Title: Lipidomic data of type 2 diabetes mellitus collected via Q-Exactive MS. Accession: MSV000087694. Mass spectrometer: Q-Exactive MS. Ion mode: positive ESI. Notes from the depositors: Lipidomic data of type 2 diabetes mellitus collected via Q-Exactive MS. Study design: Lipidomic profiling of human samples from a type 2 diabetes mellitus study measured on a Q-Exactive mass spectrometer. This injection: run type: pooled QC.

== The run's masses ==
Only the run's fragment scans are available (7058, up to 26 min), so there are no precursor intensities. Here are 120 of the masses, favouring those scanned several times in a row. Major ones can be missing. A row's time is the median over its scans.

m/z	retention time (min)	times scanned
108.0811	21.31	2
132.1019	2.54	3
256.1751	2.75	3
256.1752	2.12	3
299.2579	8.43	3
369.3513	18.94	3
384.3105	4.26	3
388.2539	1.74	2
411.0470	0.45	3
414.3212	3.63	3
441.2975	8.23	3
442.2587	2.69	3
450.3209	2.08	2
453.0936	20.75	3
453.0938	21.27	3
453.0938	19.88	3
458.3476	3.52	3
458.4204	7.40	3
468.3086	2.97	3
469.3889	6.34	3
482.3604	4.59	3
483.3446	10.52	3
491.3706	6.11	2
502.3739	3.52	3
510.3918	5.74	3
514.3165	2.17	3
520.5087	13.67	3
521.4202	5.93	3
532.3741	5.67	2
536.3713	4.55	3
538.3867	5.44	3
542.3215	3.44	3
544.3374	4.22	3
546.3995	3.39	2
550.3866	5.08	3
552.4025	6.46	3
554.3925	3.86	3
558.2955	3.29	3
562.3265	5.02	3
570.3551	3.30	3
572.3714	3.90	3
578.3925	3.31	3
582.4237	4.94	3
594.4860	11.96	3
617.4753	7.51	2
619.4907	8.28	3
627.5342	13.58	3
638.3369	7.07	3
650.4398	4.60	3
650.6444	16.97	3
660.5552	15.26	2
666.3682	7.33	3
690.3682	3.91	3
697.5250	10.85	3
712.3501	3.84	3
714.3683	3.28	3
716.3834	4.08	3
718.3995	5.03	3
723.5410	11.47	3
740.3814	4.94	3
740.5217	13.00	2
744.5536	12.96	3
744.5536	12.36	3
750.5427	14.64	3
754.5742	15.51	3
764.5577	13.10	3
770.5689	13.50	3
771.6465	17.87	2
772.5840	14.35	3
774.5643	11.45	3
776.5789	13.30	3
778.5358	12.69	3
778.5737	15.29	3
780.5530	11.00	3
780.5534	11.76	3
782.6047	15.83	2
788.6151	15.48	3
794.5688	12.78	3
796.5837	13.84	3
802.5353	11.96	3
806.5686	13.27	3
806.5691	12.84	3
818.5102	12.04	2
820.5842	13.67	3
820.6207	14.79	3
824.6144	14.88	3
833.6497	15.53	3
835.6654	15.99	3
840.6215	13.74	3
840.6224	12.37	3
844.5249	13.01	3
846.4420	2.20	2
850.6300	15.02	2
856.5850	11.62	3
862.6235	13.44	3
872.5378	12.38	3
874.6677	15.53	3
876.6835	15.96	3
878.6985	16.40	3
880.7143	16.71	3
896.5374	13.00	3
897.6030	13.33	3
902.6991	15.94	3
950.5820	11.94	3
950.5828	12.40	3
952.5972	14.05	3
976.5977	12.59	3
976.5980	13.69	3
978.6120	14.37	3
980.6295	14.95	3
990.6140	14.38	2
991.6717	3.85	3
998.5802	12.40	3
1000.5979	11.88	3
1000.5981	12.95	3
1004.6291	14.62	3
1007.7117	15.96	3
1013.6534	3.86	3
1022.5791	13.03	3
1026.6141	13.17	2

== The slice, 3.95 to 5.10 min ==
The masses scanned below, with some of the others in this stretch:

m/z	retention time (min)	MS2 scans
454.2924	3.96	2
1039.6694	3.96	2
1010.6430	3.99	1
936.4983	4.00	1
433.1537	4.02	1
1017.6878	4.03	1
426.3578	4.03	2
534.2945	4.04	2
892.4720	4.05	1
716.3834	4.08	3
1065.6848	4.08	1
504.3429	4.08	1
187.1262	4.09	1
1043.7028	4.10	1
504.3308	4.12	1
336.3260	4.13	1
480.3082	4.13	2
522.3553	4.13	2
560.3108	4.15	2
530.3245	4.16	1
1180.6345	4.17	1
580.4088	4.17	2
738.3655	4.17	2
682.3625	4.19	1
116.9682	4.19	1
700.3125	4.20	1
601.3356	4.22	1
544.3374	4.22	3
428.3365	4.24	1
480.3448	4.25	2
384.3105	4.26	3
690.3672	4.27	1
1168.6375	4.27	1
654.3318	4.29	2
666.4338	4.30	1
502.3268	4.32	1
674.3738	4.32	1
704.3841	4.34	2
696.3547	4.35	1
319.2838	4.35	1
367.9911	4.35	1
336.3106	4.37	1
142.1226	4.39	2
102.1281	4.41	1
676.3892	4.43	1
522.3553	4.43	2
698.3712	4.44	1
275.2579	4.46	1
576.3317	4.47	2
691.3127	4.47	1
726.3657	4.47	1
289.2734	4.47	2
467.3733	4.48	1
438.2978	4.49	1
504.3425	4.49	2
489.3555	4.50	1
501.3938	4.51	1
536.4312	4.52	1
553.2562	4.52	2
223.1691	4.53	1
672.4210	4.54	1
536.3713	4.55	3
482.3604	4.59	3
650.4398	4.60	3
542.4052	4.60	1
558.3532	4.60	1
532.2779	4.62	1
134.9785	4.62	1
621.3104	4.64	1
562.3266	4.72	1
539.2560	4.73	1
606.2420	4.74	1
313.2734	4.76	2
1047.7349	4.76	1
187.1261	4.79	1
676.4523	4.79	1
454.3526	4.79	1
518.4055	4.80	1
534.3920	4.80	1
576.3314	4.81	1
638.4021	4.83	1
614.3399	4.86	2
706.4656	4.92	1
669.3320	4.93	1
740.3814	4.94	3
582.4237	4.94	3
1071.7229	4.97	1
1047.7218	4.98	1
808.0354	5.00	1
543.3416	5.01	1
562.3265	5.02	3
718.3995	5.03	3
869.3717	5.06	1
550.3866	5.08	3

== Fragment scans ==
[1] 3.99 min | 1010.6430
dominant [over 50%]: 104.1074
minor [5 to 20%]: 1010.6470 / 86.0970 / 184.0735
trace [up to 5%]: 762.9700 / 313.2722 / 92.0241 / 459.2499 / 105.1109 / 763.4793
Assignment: Fragments with one fitting formula: 104.1074 C5H14NO+, 86.0970 C5H12N+. Often a marker: 104.1074 (choline); isomers are possible. No formula scored well. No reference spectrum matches.

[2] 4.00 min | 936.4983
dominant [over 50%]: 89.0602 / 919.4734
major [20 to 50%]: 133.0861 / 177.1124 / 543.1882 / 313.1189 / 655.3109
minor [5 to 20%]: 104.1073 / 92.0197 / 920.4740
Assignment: Losses from the precursor: NH3 to 919.4734. Fragments with one fitting formula: 133.0861 C6H13O3+, 104.1073 C5H14NO+, 89.0602 C4H9O2+. Often a marker: 133.0861 (polyethylene glycol unit), 104.1073 (choline), 89.0602 (polyethylene glycol unit); isomers are possible. No formula scored well. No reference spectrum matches.

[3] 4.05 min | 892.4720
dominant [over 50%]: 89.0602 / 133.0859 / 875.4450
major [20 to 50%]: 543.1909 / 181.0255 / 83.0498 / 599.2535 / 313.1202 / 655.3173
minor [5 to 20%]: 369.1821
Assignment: Fragments with one fitting formula: 133.0859 C6H13O3+, 89.0602 C4H9O2+, 83.0498 C5H7O+. Often a marker: 133.0859 (polyethylene glycol unit), 89.0602 (polyethylene glycol unit); isomers are possible. No formula scored well. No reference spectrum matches.

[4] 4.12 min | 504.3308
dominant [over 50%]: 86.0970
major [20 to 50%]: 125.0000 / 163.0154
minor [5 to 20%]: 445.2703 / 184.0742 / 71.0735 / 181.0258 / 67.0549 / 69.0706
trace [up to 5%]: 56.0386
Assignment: Fragments with one fitting formula: 86.0970 C5H12N+, 67.0549 C5H7+. No formula scored well. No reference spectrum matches.

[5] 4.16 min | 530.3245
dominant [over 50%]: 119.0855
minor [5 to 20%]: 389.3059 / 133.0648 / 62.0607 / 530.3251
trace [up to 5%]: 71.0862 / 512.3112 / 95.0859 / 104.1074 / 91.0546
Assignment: A weak lead: LPE 22:4, C27H48NO7P, [M+H]+. Estimated probability 0.55.
Fragment ions: 62.0607 C2H8NO+; 119.0855 C9H11+; 133.0648 C9H9O+; 389.3059 C25H41O3+ (C2H8NO4P lost); 530.3251 C27H49NO7P+ precursor

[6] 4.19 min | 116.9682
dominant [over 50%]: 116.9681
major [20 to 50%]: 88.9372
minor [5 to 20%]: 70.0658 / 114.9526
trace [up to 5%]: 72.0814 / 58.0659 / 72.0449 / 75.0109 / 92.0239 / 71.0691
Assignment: Likely inorganic or metal-containing ion. Estimated probability 0.80.

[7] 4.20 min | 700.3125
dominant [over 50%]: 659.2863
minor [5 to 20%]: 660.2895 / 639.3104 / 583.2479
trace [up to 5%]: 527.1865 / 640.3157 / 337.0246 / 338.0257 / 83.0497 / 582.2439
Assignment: No formula scored well. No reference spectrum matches.

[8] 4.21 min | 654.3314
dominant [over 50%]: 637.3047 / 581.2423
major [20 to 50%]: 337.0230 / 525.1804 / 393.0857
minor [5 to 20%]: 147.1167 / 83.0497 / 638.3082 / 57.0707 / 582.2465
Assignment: Best ion formula, uncertain: C33H54NO8P2+.

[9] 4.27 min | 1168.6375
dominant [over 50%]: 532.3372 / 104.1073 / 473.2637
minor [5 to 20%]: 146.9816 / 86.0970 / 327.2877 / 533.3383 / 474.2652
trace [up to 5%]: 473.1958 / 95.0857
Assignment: Fragments with one fitting formula: 104.1073 C5H14NO+, 86.0970 C5H12N+. Often a marker: 104.1073 (choline); isomers are possible. No formula scored well. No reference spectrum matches.

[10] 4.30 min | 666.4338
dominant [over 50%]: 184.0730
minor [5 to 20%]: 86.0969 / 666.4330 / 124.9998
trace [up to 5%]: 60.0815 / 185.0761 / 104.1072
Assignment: A weak lead: PC 25:1;O2, C33H64NO10P, [M+H]+. Estimated probability 0.70.
Fragment ions: 86.0969 C5H12N+; 124.9998 C2H6O4P+; 184.0730 C5H15NO4P+; 666.4330 C33H65NO10P+ precursor

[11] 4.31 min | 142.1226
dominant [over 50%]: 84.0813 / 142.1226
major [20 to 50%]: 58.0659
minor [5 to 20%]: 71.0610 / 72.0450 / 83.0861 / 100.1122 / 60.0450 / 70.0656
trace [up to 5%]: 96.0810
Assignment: Ion C8H16NO+, likely [M+H]+ of C8H15NO; structure open. Estimated probability 0.71.
Fragment ions: 58.0659 C3H8N+ (C5H8O lost); 60.0450 C2H6NO+ (C6H10 lost); 70.0656 C4H8N+ (C4H8O lost); 72.0450 C3H6NO+ (C5H10 lost); 83.0861 C6H11+ (C2H5NO lost); 84.0813 C5H10N+ (C3H6O lost); 100.1122 C6H14N+ (C2H2O lost); 142.1226 C8H16NO+ precursor

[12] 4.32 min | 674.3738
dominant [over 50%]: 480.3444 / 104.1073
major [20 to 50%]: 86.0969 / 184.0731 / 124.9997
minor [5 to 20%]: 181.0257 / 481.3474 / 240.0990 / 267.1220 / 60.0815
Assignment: Best ion formula, uncertain: C29H52N7O11+. The call may need more than this one scan. Estimated probability 0.54.
Fragment ions: 60.0815 C3H10N+; 86.0969 C5H12N+; 104.1073 C5H14NO+; 181.0257 C7H5N2O4+

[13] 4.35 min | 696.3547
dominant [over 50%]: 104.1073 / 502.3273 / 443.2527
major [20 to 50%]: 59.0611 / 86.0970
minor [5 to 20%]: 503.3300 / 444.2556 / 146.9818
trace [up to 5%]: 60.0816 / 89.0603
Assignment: Fragments with one fitting formula: 104.1073 C5H14NO+, 86.0970 C5H12N+. Often a marker: 104.1073 (choline); isomers are possible. No formula scored well. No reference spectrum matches.

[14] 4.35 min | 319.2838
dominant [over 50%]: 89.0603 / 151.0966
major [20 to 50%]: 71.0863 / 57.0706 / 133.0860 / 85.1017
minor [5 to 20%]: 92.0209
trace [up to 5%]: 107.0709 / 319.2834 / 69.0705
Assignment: [M+H]+ of Triethylene Glycol Monododecyl Ether (C18H38O4); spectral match. C(C)CCCCCCCCCCOCCOCCOCCO The spectrum does not place double bonds or branches.
Fragment ions: 57.0706 C4H9+; 71.0863 C5H11+; 85.1017 C6H13+; 107.0709 C4H11O3+; 151.0966 C6H15O4+ (C12H24 lost); 319.2834 C18H39O4+ precursor

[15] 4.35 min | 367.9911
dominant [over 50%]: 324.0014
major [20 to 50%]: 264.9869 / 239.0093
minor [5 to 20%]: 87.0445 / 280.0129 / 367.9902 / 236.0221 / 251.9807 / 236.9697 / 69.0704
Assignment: Probably not a sample metabolite as such: iron adduct ion, FeC9H14NO11+. Estimated probability 0.81.

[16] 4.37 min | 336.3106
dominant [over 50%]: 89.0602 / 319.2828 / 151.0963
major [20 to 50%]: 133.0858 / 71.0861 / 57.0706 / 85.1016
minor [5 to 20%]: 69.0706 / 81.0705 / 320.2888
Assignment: Appears at about the same time as scan 14, and together they fit one molecule, C18H38O4, as [M+H]+ there and [M+NH4]+ here. [M+NH4]+ of C18H38O4; a weak lead is Triethylene Glycol Monododecyl Ether, CCCCCCCCCCCCOCCOCCOCCO or something close to it. Estimated probability 0.69. Class: Organooxygen compounds.
Fragment ions: 57.0706 C4H9+; 69.0706 C5H9+; 71.0861 C5H11+; 81.0705 C6H9+; 85.1016 C6H13+; 151.0963 C6H15O4+ (C12H27N lost)

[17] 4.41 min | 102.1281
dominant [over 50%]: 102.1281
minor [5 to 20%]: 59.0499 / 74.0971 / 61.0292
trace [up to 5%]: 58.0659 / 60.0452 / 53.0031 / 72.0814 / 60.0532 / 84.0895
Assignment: Best ion formula, uncertain: C6H16N+.

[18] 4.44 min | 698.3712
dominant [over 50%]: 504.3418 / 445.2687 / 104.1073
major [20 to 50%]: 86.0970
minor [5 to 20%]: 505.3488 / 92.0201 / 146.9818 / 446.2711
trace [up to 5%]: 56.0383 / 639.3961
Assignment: Fragments with one fitting formula: 104.1073 C5H14NO+, 86.0970 C5H12N+. Often a marker: 104.1073 (choline); isomers are possible. No formula scored well. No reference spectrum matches.

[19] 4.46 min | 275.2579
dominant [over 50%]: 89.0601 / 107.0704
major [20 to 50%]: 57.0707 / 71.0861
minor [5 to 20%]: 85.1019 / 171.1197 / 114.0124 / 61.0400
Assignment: [M+H]+ of C16H34O3; a weak lead is 2-(2-dodecoxyethoxy)ethanol, CCCCCCCCCCCCOCCOCCO or something close to it. Estimated probability 0.63. Class: Organooxygen compounds.
Fragment ions: 57.0707 C4H9+; 71.0861 C5H11+; 85.1019 C6H13+ (C10H22O3 lost); 107.0704 C4H11O3+ (C12H24 lost)

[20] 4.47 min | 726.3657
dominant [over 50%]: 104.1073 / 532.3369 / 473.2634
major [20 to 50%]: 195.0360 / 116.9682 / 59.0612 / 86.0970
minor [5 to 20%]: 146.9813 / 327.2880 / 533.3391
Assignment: Fragments with one fitting formula: 104.1073 C5H14NO+, 86.0970 C5H12N+. Often a marker: 104.1073 (choline); isomers are possible. No formula scored well. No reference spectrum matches.

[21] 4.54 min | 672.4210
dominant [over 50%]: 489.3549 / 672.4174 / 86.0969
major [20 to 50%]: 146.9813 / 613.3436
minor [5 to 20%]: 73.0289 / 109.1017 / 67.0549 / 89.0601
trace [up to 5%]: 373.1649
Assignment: Fragments with one fitting formula: 109.1017 C8H13+, 89.0601 C4H9O2+, 86.0969 C5H12N+, 73.0289 C3H5O2+, 67.0549 C5H7+. No formula scored well. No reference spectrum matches.

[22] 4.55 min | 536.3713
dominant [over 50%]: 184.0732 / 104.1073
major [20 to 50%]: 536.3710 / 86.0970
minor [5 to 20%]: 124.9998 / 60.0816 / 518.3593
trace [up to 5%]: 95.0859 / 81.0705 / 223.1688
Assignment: [M+H]+ of LPC 19:1, C27H54NO7P (rule-based lipid annotation).
Fragment ions: 60.0816 C3H10N+; 86.0970 C5H12N+; 104.1073 C5H14NO+; 124.9998 C2H6O4P+; 184.0732 C5H15NO4P+; 536.3710 C27H55NO7P+ precursor

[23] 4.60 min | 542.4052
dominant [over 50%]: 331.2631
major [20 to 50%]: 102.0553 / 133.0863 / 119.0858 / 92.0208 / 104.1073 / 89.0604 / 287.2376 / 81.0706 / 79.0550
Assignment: Composition C30H56NO7+; not identified further. Estimated probability 0.98. Class: Fatty Acyls.
Fragment ions: 79.0550 C6H7+; 81.0706 C6H9+; 119.0858 C9H11+; 287.2376 C20H31O+

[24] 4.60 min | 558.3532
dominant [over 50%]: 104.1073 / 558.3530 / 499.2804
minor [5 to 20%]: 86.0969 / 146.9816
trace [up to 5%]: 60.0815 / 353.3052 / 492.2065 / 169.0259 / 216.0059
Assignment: Comes out with scan 22, and the two masses fit one molecule, C27H54NO7P, as [M+H]+ there and [M+Na]+ here. A weak lead: LPC 19:1, C27H54NO7P, [M+Na]+. Estimated probability 0.94.
Fragment ions: 60.0815 C3H10N+; 86.0969 C5H12N+; 104.1073 C5H14NO+; 146.9816 C2H5NaO4P+; 499.2804 C24H45NaO7P+ (C3H9N lost); 558.3530 C27H54NNaO7P+ precursor

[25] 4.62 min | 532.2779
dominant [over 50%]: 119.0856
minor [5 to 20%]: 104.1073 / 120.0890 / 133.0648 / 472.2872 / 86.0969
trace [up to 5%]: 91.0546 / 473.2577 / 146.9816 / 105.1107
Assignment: Fragments with one fitting formula: 133.0648 C9H9O+, 119.0856 C9H11+, 104.1073 C5H14NO+, 86.0969 C5H12N+. Often a marker: 104.1073 (choline); isomers are possible. No formula scored well. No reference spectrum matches.

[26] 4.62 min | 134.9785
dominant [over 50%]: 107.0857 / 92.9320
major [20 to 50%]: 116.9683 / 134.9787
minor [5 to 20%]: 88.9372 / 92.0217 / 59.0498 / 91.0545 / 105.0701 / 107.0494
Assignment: Likely inorganic or metal-containing ion. Estimated probability 0.80.

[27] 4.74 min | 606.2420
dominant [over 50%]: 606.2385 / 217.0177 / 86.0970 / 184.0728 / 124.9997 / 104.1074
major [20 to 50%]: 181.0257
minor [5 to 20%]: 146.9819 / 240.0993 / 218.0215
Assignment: Fragments with one fitting formula: 104.1074 C5H14NO+, 86.0970 C5H12N+. Often a marker: 104.1074 (choline); isomers are possible. No formula scored well. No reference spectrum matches.

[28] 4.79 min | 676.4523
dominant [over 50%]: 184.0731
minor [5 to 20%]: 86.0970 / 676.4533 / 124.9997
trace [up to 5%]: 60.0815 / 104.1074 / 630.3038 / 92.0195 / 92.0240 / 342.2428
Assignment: Best ion formula, uncertain: C35H67NO9P+.
Fragment ions: 60.0815 C3H10N+; 86.0970 C5H12N+; 124.9997 C2H6O4P+; 184.0731 C5H15NO4P+; 676.4533 C35H67NO9P+ precursor

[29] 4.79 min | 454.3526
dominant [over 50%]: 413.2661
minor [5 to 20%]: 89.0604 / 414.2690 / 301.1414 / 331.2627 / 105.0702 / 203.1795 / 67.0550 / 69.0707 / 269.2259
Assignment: Best ion formula, uncertain: C26H48NO5+. Some main peaks are unassigned, so the spectrum may be mixed.

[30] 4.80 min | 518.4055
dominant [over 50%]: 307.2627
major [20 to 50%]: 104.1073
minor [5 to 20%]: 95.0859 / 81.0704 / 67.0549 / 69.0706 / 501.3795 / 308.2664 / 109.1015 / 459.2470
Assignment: Composition C28H56NO7+; not identified further. Some main peaks are unassigned, so the spectrum may be mixed.

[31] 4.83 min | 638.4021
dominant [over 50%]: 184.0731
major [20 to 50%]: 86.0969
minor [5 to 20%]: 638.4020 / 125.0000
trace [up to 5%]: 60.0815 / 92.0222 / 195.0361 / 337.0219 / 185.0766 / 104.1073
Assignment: A weak lead: PC 23:1;O2, C31H60NO10P, [M+H]+. Estimated probability 0.64.
Fragment ions: 86.0969 C5H12N+; 125.0000 C2H6O4P+; 184.0731 C5H15NO4P+; 638.4020 C31H61NO10P+ precursor

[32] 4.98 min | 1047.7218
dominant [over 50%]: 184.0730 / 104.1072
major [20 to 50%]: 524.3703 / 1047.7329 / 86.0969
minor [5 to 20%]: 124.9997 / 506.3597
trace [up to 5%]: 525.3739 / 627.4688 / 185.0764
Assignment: Fragments with one fitting formula: 104.1072 C5H14NO+, 86.0969 C5H12N+. Often a marker: 104.1072 (choline); isomers are possible. No formula scored well. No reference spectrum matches.

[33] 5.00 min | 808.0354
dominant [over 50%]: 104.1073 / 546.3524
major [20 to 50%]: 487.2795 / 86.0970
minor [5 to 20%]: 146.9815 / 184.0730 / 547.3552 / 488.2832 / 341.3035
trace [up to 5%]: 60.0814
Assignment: Fragments with one fitting formula: 104.1073 C5H14NO+, 86.0970 C5H12N+. Often a marker: 104.1073 (choline); isomers are possible. No formula scored well. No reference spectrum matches.

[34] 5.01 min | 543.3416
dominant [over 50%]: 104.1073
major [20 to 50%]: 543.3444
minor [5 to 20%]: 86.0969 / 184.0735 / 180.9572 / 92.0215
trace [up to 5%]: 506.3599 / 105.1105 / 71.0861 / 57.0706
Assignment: Fragments with one fitting formula: 104.1073 C5H14NO+, 86.0969 C5H12N+. Often a marker: 104.1073 (choline); isomers are possible. Tentative formulas, best first: C31H47N2O6+, score 0.10. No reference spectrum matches.

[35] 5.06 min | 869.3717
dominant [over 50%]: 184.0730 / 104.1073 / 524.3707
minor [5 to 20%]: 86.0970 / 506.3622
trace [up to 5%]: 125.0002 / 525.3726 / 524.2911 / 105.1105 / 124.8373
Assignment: Fragments with one fitting formula: 104.1073 C5H14NO+, 86.0970 C5H12N+. Often a marker: 104.1073 (choline); isomers are possible. No formula scored well. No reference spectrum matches.

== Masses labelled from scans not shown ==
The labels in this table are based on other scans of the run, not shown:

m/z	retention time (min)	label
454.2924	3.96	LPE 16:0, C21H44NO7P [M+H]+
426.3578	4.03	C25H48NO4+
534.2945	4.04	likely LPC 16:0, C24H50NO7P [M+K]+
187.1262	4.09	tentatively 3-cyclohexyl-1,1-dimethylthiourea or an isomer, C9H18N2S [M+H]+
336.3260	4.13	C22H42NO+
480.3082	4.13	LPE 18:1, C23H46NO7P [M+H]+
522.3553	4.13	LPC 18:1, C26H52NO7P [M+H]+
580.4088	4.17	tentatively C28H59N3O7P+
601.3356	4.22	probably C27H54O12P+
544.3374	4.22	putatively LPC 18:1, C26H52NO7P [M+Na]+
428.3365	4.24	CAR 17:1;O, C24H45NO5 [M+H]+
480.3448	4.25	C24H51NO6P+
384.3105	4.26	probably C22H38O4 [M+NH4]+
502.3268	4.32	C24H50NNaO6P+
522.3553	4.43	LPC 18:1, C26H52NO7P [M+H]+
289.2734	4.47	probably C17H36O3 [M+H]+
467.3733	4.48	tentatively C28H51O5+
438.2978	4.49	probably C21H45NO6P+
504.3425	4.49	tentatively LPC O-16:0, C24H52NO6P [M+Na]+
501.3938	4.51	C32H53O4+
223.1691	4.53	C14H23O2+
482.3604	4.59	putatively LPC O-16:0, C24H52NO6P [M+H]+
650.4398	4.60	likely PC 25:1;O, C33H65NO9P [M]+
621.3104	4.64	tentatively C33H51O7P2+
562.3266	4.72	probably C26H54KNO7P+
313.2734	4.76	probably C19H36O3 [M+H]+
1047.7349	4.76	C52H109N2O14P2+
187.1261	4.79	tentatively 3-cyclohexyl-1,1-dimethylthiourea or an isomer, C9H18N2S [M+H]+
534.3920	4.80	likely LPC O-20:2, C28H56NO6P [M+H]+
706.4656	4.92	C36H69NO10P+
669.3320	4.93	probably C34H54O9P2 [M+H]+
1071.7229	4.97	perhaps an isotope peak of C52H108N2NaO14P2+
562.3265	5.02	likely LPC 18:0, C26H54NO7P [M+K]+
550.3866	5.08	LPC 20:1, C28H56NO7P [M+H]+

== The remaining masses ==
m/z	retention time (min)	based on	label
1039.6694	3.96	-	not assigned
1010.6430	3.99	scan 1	not assigned
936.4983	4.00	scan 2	not assigned
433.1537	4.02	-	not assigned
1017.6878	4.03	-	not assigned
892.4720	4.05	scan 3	not assigned
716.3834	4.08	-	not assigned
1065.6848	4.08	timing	probably [2M+Na]+ of the molecule that gives 522.3553 (LPC 18:1)
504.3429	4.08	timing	probably [M+H-H2O]+ of the molecule that gives 522.3553 (LPC 18:1)
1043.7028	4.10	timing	probably [2M+H]+ of the molecule that gives 522.3553 (LPC 18:1)
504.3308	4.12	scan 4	not assigned
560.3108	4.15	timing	probably [M+K]+ of the molecule that gives 522.3553 (LPC 18:1)
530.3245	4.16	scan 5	tentatively LPE 22:4, C27H48NO7P [M+H]+
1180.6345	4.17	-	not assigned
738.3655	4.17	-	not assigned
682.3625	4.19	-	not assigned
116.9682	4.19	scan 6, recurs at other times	probably an inorganic or metal-containing ion (perhaps background, or a peak's tail)
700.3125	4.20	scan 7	not assigned
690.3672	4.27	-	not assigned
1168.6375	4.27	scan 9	not assigned
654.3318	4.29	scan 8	tentatively C33H54NO8P2+
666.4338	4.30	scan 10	tentatively PC 25:1;O2, C33H64NO10P [M+H]+
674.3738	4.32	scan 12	tentatively C29H52N7O11+
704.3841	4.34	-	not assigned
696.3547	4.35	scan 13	not assigned
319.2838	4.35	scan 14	putatively Triethylene Glycol Monododecyl Ether or an isomer, C18H38O4 [M+H]+, usually a lab contaminant
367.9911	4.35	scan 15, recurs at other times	probably an iron adduct ion (perhaps background, or a peak's tail)
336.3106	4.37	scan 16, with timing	probably [M+NH4]+ of the molecule that gives 319.2838 (putatively Triethylene Glycol Monododecyl Ether or an isomer), usually a lab contaminant
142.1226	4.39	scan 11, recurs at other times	probably C8H15NO [M+H]+ (perhaps background, or a peak's tail)
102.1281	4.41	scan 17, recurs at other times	tentatively C6H16N+ (perhaps background, or a peak's tail)
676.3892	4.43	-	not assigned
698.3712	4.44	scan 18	not assigned
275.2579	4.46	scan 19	tentatively 2-(2-dodecoxyethoxy)ethanol or an isomer, C16H34O3 [M+H]+, usually a lab contaminant
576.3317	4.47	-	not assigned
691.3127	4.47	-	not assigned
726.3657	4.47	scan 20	not assigned
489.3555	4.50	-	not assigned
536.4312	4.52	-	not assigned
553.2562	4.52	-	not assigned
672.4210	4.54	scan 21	not assigned
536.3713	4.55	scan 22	LPC 19:1, C27H54NO7P [M+H]+
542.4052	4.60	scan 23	C30H56NO7+
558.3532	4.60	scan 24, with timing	probably [M+Na]+ of the molecule that gives 536.3713 (LPC 19:1)
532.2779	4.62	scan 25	not assigned
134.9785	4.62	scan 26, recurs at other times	probably an inorganic or metal-containing ion (perhaps background, or a peak's tail)
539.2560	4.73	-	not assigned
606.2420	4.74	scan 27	not assigned
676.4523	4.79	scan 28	tentatively C35H67NO9P+
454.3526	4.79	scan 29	tentatively C26H48NO5+ (the spectrum may be mixed)
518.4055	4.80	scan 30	probably C28H56NO7+ (the spectrum may be mixed)
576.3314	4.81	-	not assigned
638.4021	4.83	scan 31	tentatively PC 23:1;O2, C31H60NO10P [M+H]+
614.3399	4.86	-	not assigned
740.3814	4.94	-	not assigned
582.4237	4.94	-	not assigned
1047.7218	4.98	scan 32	not assigned
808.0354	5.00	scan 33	not assigned
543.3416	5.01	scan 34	not assigned
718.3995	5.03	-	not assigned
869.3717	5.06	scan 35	not assigned

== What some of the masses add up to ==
- At 4.13 min, 5 masses probably come from one molecule, LPC 18:1 (C26H52NO7P): 522.3553 [M+H]+, 560.3108 [M+K]+, 504.3429 [M+H-H2O]+, 1043.7028 [2M+H]+ and 1065.6848 [2M+Na]+.
- At 4.35 min, 2 masses probably come from one molecule, putatively Triethylene Glycol Monododecyl Ether or an isomer (C18H38O4), usually a lab contaminant: 319.2838 [M+H]+ and 336.3106 [M+NH4]+.
- At 4.55 min, 2 masses probably come from one molecule, LPC 19:1 (C27H54NO7P): 536.3713 [M+H]+ and 558.3532 [M+Na]+.